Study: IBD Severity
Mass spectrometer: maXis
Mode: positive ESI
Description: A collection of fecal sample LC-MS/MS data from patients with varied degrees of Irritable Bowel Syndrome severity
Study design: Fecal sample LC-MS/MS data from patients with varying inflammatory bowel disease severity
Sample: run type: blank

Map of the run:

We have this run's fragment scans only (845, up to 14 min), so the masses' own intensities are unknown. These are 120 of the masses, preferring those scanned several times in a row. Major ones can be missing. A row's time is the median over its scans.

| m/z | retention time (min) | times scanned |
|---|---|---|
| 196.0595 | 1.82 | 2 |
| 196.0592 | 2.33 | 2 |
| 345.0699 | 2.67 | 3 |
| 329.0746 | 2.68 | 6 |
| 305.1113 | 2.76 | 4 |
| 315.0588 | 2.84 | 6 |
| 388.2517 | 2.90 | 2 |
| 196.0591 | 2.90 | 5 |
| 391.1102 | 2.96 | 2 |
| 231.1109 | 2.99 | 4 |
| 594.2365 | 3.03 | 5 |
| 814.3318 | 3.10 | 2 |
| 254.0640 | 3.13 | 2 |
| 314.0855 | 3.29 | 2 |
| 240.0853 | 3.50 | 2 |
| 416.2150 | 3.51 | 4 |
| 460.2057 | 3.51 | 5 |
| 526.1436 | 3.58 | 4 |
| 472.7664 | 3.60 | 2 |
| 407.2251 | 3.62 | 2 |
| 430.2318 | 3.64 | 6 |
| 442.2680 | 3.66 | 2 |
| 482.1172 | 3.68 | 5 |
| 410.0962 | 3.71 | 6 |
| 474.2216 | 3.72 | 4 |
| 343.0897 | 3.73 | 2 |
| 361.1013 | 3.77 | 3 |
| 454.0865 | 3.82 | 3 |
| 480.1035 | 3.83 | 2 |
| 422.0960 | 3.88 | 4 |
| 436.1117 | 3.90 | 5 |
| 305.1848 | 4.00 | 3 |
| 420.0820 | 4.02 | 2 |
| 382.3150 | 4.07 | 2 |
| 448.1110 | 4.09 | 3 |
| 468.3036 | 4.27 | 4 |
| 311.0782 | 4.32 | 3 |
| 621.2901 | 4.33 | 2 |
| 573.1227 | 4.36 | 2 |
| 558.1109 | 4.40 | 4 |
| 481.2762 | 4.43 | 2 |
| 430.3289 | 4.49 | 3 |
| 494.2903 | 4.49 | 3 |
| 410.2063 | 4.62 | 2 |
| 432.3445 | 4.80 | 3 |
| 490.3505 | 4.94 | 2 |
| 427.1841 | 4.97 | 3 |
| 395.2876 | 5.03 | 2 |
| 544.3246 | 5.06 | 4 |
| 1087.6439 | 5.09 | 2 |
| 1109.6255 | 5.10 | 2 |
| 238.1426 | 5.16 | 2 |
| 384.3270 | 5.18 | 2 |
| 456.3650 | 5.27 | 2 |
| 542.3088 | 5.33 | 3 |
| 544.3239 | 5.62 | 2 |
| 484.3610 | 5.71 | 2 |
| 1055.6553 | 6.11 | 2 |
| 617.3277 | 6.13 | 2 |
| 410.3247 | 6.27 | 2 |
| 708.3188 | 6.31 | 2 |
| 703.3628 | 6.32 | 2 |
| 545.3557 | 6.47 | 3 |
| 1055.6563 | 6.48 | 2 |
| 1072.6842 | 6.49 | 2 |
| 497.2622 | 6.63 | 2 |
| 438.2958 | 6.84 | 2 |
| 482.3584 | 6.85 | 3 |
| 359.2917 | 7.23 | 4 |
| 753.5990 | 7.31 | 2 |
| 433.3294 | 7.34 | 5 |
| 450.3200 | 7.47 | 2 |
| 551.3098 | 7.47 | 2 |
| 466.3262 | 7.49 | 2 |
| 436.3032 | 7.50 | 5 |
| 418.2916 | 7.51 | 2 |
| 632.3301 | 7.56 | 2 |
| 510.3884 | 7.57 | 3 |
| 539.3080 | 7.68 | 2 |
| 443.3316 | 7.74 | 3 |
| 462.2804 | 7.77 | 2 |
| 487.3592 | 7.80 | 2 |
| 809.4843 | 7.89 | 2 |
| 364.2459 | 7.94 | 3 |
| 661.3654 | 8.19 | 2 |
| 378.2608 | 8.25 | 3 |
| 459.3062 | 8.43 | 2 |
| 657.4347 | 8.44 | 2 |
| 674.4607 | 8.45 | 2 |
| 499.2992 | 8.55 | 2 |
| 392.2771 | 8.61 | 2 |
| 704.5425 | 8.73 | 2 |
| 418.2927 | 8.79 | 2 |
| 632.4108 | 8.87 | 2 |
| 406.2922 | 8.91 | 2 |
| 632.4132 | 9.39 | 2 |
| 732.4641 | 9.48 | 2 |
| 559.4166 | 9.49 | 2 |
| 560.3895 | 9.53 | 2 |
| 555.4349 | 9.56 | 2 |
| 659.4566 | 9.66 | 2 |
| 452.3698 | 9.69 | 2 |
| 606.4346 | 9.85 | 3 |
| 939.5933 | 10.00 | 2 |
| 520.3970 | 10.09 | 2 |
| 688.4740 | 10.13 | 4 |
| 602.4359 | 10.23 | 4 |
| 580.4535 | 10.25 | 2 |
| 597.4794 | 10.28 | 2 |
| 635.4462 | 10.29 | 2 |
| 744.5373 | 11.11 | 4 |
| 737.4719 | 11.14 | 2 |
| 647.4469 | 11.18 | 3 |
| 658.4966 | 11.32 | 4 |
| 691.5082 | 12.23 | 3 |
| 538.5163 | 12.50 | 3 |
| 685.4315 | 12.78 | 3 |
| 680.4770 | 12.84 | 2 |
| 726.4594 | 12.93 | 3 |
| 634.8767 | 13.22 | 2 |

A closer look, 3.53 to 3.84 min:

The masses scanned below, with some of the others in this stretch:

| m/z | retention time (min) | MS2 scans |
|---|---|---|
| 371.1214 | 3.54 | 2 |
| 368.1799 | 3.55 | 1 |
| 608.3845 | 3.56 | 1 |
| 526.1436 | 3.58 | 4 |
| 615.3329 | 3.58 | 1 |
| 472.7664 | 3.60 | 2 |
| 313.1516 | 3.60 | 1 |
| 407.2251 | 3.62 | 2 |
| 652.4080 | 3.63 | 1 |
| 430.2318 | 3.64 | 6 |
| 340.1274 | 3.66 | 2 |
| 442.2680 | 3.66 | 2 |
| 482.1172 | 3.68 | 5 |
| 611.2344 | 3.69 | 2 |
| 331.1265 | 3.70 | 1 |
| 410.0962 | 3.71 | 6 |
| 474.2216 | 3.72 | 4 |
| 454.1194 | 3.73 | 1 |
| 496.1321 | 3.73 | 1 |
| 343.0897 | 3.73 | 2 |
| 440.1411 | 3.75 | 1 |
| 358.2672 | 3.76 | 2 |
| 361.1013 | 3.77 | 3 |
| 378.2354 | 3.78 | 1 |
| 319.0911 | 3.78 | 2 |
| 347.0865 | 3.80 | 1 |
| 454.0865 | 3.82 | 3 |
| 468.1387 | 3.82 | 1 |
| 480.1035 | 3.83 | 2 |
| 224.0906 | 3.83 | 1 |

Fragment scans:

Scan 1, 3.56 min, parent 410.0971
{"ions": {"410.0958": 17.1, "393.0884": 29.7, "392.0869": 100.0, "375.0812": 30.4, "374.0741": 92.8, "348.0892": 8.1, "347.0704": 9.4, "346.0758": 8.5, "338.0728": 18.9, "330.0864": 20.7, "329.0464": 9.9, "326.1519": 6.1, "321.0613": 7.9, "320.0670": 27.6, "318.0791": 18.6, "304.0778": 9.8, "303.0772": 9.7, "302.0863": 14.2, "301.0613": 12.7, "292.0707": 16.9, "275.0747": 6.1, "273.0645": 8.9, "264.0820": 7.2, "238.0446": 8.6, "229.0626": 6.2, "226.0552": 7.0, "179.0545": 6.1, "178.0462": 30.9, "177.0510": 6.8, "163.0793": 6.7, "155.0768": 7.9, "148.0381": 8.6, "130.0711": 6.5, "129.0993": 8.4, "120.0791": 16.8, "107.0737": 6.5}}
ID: C20H16N3O7+; most likely C20H15N3O7 as [M+H]+. No structure assigned.
Peak formulas, by exact mass:
- 120.0791: C8H10N+
- 148.0381: C8H6NO2+
- 229.0626: C17H9O+
- 238.0446: C9H8N3O5+
- 273.0645: C17H9N2O2+
- 292.0707: C16H10N3O3+
- 303.0772: C18H11N2O3+
- 320.0670: C17H10N3O4+ (loss of C3H6O3)
- 330.0864: C19H12N3O3+ (loss of CH4O4)
- 338.0728: C17H12N3O5+ (loss of C3H4O2)
- 374.0741: C20H12N3O5+ (loss of 2 H2O)
- 392.0869: C20H14N3O6+ (loss of H2O)
- 410.0958: C20H16N3O7+ (precursor)

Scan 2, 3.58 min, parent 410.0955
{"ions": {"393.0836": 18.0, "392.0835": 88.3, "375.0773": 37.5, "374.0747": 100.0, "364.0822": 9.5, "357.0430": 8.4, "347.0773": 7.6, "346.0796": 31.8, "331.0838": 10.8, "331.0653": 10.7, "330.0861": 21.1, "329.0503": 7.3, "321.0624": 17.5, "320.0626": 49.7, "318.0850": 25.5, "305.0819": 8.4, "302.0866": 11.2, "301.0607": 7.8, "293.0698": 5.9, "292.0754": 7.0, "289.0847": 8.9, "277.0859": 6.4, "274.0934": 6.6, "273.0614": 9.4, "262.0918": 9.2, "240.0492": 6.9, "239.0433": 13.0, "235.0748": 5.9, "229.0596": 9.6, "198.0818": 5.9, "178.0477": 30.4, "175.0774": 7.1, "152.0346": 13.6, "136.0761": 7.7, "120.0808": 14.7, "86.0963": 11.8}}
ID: C20H16N3O7+; most likely C20H15N3O7 as [M+H]+. No structure assigned.
Peak formulas, by exact mass:
- 120.0808: C8H10N+
- 136.0761: C8H10NO+
- 152.0346: C7H6NO3+
- 178.0477: C9H8NO3+
- 229.0596: C12H9N2O3+
- 235.0748: C16H11O2+
- 239.0433: C13H7N2O3+
- 240.0492: C10H10NO6+
- 277.0859: C18H13O3+
- 289.0847: C19H13O3+
- 305.0819: C19H13O4+
- 318.0850: C18H12N3O3+ (loss of C2H4O4)
- 330.0861: C19H12N3O3+ (loss of CH4O4)
- 346.0796: C19H12N3O4+ (loss of CH2O2 + H2O)
- 374.0747: C20H12N3O5+ (loss of 2 H2O)
- 392.0835: C20H14N3O6+ (loss of H2O)

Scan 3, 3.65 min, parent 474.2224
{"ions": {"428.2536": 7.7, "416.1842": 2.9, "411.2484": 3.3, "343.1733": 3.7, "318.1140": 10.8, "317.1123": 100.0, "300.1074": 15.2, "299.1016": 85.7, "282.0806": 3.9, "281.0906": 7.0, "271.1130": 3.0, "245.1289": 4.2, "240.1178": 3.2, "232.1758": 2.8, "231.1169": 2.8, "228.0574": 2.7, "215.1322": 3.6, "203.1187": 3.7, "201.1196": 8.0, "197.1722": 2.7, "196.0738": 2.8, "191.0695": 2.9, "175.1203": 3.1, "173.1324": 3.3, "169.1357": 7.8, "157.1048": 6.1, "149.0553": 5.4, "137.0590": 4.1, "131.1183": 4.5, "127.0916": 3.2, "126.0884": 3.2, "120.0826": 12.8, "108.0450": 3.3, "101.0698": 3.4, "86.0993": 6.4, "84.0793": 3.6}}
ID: The ion is C24H32N3O7+.
Peak formulas, by exact mass:
- 131.1183: C6H15N2O+
- 137.0590: C8H9O2+
- 149.0553: C4H9N2O4+
- 245.1289: C14H17N2O2+
- 281.0906: C16H13N2O3+
- 299.1016: C16H15N2O4+
- 317.1123: C16H17N2O5+

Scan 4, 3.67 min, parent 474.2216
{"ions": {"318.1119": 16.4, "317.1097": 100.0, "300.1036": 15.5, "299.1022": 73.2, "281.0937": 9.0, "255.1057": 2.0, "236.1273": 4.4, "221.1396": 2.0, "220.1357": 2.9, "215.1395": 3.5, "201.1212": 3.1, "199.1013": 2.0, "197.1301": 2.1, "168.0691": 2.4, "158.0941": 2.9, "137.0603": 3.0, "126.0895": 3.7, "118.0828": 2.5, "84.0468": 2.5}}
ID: The ion is C24H32N3O7+.
Peak formulas, by exact mass:
- 236.1273: C13H18NO3+
- 281.0937: C21H13O+
- 299.1022: C16H15N2O4+
- 317.1097: C16H17N2O5+

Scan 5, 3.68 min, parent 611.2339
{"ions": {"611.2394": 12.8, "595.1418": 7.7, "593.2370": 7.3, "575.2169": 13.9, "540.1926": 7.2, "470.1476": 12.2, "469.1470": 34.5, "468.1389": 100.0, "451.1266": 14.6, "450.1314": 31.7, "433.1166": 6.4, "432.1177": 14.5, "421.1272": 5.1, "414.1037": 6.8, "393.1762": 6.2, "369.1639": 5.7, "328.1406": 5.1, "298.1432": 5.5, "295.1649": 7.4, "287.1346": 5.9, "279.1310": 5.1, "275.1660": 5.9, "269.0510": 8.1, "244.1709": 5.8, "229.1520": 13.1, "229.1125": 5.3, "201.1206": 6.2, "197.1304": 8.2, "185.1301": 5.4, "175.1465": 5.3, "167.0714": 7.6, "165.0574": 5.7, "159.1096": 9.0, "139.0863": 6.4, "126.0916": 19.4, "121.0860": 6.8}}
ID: Precursor loses 2 H2O to 575.2169. By mass alone: 126.0916 C7H12NO+.

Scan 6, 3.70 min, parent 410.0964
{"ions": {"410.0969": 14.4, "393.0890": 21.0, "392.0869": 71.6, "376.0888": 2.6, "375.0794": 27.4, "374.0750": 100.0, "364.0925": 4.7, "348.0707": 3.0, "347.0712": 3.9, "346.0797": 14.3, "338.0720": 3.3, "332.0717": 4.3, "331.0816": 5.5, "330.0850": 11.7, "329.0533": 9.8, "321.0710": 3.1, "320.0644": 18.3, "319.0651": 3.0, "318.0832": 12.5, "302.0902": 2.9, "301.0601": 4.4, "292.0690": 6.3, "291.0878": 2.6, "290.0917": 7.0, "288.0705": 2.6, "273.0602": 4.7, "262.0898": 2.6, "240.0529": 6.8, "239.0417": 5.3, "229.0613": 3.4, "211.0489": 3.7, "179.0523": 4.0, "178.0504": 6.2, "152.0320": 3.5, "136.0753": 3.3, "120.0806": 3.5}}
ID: C20H16N3O7+; most likely C20H15N3O7 as [M+H]+. No structure assigned.
Peak formulas, by exact mass:
- 178.0504: C9H8NO3+
- 290.0917: C17H12N3O2+
- 292.0690: C16H10N3O3+
- 320.0644: C17H10N3O4+ (loss of C3H6O3)
- 330.0850: C19H12N3O3+ (loss of CH4O4)
- 346.0797: C19H12N3O4+ (loss of CH2O2 + H2O)
- 364.0925: C19H14N3O5+ (loss of CH2O2)
- 374.0750: C20H12N3O5+ (loss of 2 H2O)
- 392.0869: C20H14N3O6+ (loss of H2O)
- 410.0969: C20H16N3O7+ (precursor)

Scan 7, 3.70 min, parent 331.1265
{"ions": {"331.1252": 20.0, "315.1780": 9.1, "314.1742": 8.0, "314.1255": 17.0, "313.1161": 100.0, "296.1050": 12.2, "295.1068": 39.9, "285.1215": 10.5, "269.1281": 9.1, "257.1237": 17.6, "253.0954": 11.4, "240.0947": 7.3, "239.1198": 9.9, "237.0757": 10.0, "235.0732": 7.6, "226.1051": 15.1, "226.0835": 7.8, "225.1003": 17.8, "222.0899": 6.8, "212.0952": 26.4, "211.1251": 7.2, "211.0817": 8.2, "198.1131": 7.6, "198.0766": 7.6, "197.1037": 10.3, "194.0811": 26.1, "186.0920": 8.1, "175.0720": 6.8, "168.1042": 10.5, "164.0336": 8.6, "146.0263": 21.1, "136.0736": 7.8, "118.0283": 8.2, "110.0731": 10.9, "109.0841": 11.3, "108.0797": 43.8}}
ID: Ion formula probably C17H19N2O5+.
Peak formulas, by exact mass:
- 108.0797: C7H10N+
- 118.0283: C7H4NO+
- 136.0736: C8H10NO+
- 164.0336: C8H6NO3+
- 175.0720: C6H11N2O4+
- 186.0920: C12H12NO+
- 194.0811: C10H12NO3+
- 198.0766: C9H12NO4+
- 222.0899: C15H12NO+
- 225.1003: C14H13N2O+
- 226.0835: C14H12NO2+
- 226.1051: C11H16NO4+
- 235.0732: C16H11O2+
- 237.0757: C12H13O5+ (loss of C5H6N2)
- 253.0954: C15H13N2O2+ (loss of C2H6O3)
- 269.1281: C16H17N2O2+ (loss of CH2O3)
- 285.1215: C16H17N2O3+ (loss of CH2O2)
- 295.1068: C17H15N2O3+ (loss of 2 H2O)
- 313.1161: C17H17N2O4+ (loss of H2O)
- 331.1252: C17H19N2O5+ (precursor)

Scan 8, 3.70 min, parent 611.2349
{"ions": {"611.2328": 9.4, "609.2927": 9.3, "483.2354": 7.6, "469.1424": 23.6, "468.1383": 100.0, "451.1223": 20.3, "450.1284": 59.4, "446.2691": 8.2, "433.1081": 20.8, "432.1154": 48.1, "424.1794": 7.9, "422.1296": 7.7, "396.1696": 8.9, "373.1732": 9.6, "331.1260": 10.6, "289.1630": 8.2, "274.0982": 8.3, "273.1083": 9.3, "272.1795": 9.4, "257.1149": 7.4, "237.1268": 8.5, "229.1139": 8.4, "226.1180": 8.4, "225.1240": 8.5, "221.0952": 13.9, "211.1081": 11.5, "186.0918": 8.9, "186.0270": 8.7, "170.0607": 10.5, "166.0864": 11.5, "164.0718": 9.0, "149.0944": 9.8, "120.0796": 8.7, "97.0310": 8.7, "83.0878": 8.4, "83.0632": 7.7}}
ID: Formula only (level 4): C33H33F3N2O6, [M+H]+.
Peak formulas, by exact mass:
- 120.0796: C8H10N+
- 149.0944: C10H13O+
- 164.0718: C6H11FNO3+
- 433.1081: C25H18FO6+
- 451.1223: C25H18F3N2O3+
- 468.1383: C26H21F3NO4+
- 611.2328: C33H34F3N2O6+ (precursor)

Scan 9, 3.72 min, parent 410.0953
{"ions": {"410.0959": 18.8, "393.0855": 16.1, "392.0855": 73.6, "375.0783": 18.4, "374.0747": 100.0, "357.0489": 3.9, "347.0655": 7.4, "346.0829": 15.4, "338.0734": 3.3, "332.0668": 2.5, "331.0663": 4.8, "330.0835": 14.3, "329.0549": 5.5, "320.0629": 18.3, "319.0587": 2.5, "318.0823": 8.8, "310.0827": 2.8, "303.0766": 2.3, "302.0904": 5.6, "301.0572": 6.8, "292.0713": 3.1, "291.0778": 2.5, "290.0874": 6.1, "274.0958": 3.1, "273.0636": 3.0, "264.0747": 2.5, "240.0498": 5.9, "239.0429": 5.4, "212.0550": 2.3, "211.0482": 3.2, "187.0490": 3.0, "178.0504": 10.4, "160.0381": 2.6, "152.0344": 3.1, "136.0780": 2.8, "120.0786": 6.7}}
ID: C20H16N3O7+; most likely C20H15N3O7 as [M+H]+. No structure assigned.
Peak formulas, by exact mass:
- 178.0504: C9H8NO3+
- 239.0429: C13H7N2O3+
- 240.0498: C10H10NO6+
- 302.0904: C18H12N3O2+
- 320.0629: C17H10N3O4+ (loss of C3H6O3)
- 330.0835: C19H12N3O3+ (loss of CH4O4)
- 346.0829: C19H12N3O4+ (loss of CH2O2 + H2O)
- 347.0655: C19H11N2O5+ (loss of CH5NO2)
- 374.0747: C20H12N3O5+ (loss of 2 H2O)
- 392.0855: C20H14N3O6+ (loss of H2O)
- 410.0959: C20H16N3O7+ (precursor)

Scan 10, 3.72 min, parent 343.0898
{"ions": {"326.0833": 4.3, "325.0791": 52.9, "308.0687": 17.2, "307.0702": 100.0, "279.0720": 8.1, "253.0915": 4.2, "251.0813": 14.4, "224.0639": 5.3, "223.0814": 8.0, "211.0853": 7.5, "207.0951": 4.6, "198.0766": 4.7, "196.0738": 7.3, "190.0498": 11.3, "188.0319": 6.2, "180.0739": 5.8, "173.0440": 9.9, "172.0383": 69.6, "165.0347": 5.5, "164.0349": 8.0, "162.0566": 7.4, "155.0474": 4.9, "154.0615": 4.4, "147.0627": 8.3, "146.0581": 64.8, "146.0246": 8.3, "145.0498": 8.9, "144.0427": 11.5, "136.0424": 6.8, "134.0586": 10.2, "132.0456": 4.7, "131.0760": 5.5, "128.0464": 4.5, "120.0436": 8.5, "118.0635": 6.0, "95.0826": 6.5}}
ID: C17H15N2O6+; most likely C17H14N2O6 as [M+H]+. No structure assigned.
Peak formulas, by exact mass:
- 118.0635: C8H8N+
- 120.0436: C7H6NO+
- 134.0586: C8H8NO+
- 144.0427: C9H6NO+
- 145.0498: C6H9O4+
- 146.0581: C9H8NO+
- 155.0474: C11H7O+
- 172.0383: C10H6NO2+
- 188.0319: C10H6NO3+
- 190.0498: C10H8NO3+
- 196.0738: C13H10NO+
- 211.0853: C13H11N2O+
- 251.0813: C15H11N2O2+ (loss of C2H4O4)
- 307.0702: C17H11N2O4+ (loss of 2 H2O)
- 325.0791: C17H13N2O5+ (loss of H2O)

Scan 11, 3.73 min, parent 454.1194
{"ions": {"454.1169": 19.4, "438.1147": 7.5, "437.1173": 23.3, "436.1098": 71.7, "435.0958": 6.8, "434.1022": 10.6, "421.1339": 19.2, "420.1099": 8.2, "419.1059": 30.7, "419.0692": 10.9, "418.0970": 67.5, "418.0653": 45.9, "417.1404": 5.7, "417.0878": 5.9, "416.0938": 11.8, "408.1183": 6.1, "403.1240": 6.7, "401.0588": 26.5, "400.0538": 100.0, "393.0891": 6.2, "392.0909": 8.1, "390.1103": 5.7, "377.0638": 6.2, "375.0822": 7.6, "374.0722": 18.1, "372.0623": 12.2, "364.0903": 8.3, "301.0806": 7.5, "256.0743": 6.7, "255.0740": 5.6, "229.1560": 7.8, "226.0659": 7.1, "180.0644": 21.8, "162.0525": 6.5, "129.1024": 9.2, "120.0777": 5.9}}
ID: Precursor loses H2O to 436.1098, 2 H2O to 418.0970.

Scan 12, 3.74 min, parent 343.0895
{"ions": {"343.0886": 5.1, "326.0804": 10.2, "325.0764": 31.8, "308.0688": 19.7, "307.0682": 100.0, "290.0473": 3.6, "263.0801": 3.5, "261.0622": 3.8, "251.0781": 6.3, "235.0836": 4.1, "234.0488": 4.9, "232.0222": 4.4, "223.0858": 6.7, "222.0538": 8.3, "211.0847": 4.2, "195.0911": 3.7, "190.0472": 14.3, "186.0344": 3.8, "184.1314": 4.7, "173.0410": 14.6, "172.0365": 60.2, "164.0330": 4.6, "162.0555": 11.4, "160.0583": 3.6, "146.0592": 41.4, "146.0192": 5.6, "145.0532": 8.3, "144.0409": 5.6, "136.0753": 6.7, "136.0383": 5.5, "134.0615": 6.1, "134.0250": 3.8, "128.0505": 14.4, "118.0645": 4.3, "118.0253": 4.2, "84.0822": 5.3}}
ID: C17H15N2O6+; most likely C17H14N2O6 as [M+H]+. No structure assigned.
Peak formulas, by exact mass:
- 118.0645: C8H8N+
- 136.0383: C7H6NO2+
- 136.0753: C8H10NO+
- 146.0592: C9H8NO+
- 162.0555: C9H8NO2+
- 164.0330: C8H6NO3+
- 190.0472: C10H8NO3+
- 211.0847: C13H11N2O+
- 222.0538: C14H8NO2+
- 223.0858: C14H11N2O+
- 232.0222: C11H6NO5+
- 235.0836: C15H11N2O+
- 307.0682: C17H11N2O4+ (loss of 2 H2O)
- 343.0886: C17H15N2O6+ (precursor)

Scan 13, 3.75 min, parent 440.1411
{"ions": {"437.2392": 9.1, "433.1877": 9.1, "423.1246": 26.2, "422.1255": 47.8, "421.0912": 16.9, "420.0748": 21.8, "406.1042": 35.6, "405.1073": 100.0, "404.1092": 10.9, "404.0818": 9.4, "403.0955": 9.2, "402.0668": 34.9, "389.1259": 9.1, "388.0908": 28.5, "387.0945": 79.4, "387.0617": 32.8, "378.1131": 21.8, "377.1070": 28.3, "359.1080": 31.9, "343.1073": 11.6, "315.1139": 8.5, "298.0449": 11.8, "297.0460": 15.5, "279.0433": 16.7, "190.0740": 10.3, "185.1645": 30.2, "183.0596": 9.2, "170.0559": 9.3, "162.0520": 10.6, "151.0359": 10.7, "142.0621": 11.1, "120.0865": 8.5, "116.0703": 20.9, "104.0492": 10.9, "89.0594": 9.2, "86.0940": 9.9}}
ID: C22H22N3O7+; most likely C22H21N3O7 as [M+H]+. No structure assigned. A better scan would help confirm this.
Peak formulas, by exact mass:
- 89.0594: C4H9O2+
- 104.0492: C7H6N+
- 116.0703: C5H10NO2+
- 170.0559: C6H8N3O3+
- 183.0596: C4H11N2O6+
- 298.0449: C14H8N3O5+
- 315.1139: C20H15N2O2+
- 343.1073: C21H15N2O3+
- 359.1080: C19H19O7+ (loss of C3H3N3)
- 387.0945: C22H15N2O5+ (loss of 2 H2O + NH3)
- 388.0908: C21H14N3O5+
- 405.1073: C22H17N2O6+ (loss of H2O + NH3)
- 406.1042: C21H16N3O6+

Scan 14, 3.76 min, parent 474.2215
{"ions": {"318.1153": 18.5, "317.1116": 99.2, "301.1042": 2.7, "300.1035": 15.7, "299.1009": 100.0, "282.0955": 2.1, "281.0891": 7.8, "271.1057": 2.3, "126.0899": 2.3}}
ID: The ion is C24H32N3O7+.
Peak formulas, by exact mass:
- 281.0891: C16H13N2O3+
- 299.1009: C16H15N2O4+
- 317.1116: C16H17N2O5+

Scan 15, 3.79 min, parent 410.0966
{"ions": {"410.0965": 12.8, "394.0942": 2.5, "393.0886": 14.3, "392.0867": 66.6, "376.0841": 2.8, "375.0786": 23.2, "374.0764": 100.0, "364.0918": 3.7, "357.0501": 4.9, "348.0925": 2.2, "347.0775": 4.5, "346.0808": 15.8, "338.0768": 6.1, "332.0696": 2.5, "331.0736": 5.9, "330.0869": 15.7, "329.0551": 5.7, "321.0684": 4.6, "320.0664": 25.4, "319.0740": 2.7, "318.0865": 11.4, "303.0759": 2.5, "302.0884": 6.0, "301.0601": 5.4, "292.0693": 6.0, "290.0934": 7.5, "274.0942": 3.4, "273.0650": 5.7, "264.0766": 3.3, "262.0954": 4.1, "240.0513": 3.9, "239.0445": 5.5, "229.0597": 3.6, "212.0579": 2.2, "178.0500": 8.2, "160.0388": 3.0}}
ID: C20H16N3O7+; most likely C20H15N3O7 as [M+H]+. No structure assigned.
Peak formulas, by exact mass:
- 178.0500: C9H8NO3+
- 239.0445: C13H7N2O3+
- 262.0954: C16H12N3O+
- 273.0650: C17H9N2O2+
- 292.0693: C16H10N3O3+
- 318.0865: C18H12N3O3+ (loss of C2H4O4)
- 320.0664: C17H10N3O4+ (loss of C3H6O3)
- 330.0869: C19H12N3O3+ (loss of CH4O4)
- 338.0768: C17H12N3O5+ (loss of C3H4O2)
- 346.0808: C19H12N3O4+ (loss of CH2O2 + H2O)
- 374.0764: C20H12N3O5+ (loss of 2 H2O)
- 392.0867: C20H14N3O6+ (loss of H2O)
- 410.0965: C20H16N3O7+ (precursor)

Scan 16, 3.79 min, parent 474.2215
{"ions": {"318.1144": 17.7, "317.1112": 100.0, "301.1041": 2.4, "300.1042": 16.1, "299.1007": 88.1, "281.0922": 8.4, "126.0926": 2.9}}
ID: The ion is C24H32N3O7+.
Peak formulas, by exact mass:
- 299.1007: C16H15N2O4+
- 317.1112: C16H17N2O5+

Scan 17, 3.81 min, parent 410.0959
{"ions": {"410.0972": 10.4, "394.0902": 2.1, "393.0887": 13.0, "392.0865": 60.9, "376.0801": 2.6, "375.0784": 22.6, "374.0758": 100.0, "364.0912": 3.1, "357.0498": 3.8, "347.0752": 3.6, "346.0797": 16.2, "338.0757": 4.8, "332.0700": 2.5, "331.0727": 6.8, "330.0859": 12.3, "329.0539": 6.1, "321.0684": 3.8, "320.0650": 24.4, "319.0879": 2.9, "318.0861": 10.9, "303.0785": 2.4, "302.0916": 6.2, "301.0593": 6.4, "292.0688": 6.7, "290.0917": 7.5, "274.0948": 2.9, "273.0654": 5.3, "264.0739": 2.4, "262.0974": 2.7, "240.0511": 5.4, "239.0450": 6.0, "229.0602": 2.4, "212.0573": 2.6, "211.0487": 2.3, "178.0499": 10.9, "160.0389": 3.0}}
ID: C20H16N3O7+; most likely C20H15N3O7 as [M+H]+. No structure assigned.
Peak formulas, by exact mass:
- 178.0499: C9H8NO3+
- 239.0450: C13H7N2O3+
- 273.0654: C17H9N2O2+
- 290.0917: C17H12N3O2+
- 292.0688: C16H10N3O3+
- 302.0916: C18H12N3O2+
- 318.0861: C18H12N3O3+ (loss of C2H4O4)
- 320.0650: C17H10N3O4+ (loss of C3H6O3)
- 330.0859: C19H12N3O3+ (loss of CH4O4)
- 331.0727: C19H11N2O4+ (loss of CH5NO3)
- 338.0757: C17H12N3O5+ (loss of C3H4O2)
- 346.0797: C19H12N3O4+ (loss of CH2O2 + H2O)
- 374.0758: C20H12N3O5+ (loss of 2 H2O)
- 392.0865: C20H14N3O6+ (loss of H2O)
- 410.0972: C20H16N3O7+ (precursor)

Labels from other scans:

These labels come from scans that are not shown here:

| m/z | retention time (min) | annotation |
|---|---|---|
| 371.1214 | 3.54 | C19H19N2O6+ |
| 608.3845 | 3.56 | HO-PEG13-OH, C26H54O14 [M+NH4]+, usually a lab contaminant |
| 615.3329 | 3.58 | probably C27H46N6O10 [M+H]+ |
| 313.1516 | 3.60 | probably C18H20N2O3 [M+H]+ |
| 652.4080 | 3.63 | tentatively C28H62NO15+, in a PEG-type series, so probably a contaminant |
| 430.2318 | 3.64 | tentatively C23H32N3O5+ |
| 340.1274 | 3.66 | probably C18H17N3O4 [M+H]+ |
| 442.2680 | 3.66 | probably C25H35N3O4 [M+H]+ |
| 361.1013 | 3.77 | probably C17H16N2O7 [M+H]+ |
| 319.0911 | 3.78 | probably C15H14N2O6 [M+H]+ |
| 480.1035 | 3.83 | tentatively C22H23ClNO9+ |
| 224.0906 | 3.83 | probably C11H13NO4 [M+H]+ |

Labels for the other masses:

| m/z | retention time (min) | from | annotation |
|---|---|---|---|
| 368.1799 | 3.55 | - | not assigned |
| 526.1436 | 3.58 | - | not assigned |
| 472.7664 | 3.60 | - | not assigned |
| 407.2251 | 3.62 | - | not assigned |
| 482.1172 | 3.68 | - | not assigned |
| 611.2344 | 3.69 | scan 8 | probably C33H33F3N2O6 [M+H]+ |
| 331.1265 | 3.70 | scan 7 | tentatively C17H19N2O5+ |
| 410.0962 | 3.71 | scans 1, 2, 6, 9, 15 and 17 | probably C20H15N3O7 [M+H]+ |
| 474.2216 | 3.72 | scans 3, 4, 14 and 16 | C24H32N3O7+ |
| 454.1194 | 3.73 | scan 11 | not assigned |
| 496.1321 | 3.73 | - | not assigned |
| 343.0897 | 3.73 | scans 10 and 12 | probably C17H14N2O6 [M+H]+ |
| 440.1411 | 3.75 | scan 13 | probably C22H21N3O7 [M+H]+ |
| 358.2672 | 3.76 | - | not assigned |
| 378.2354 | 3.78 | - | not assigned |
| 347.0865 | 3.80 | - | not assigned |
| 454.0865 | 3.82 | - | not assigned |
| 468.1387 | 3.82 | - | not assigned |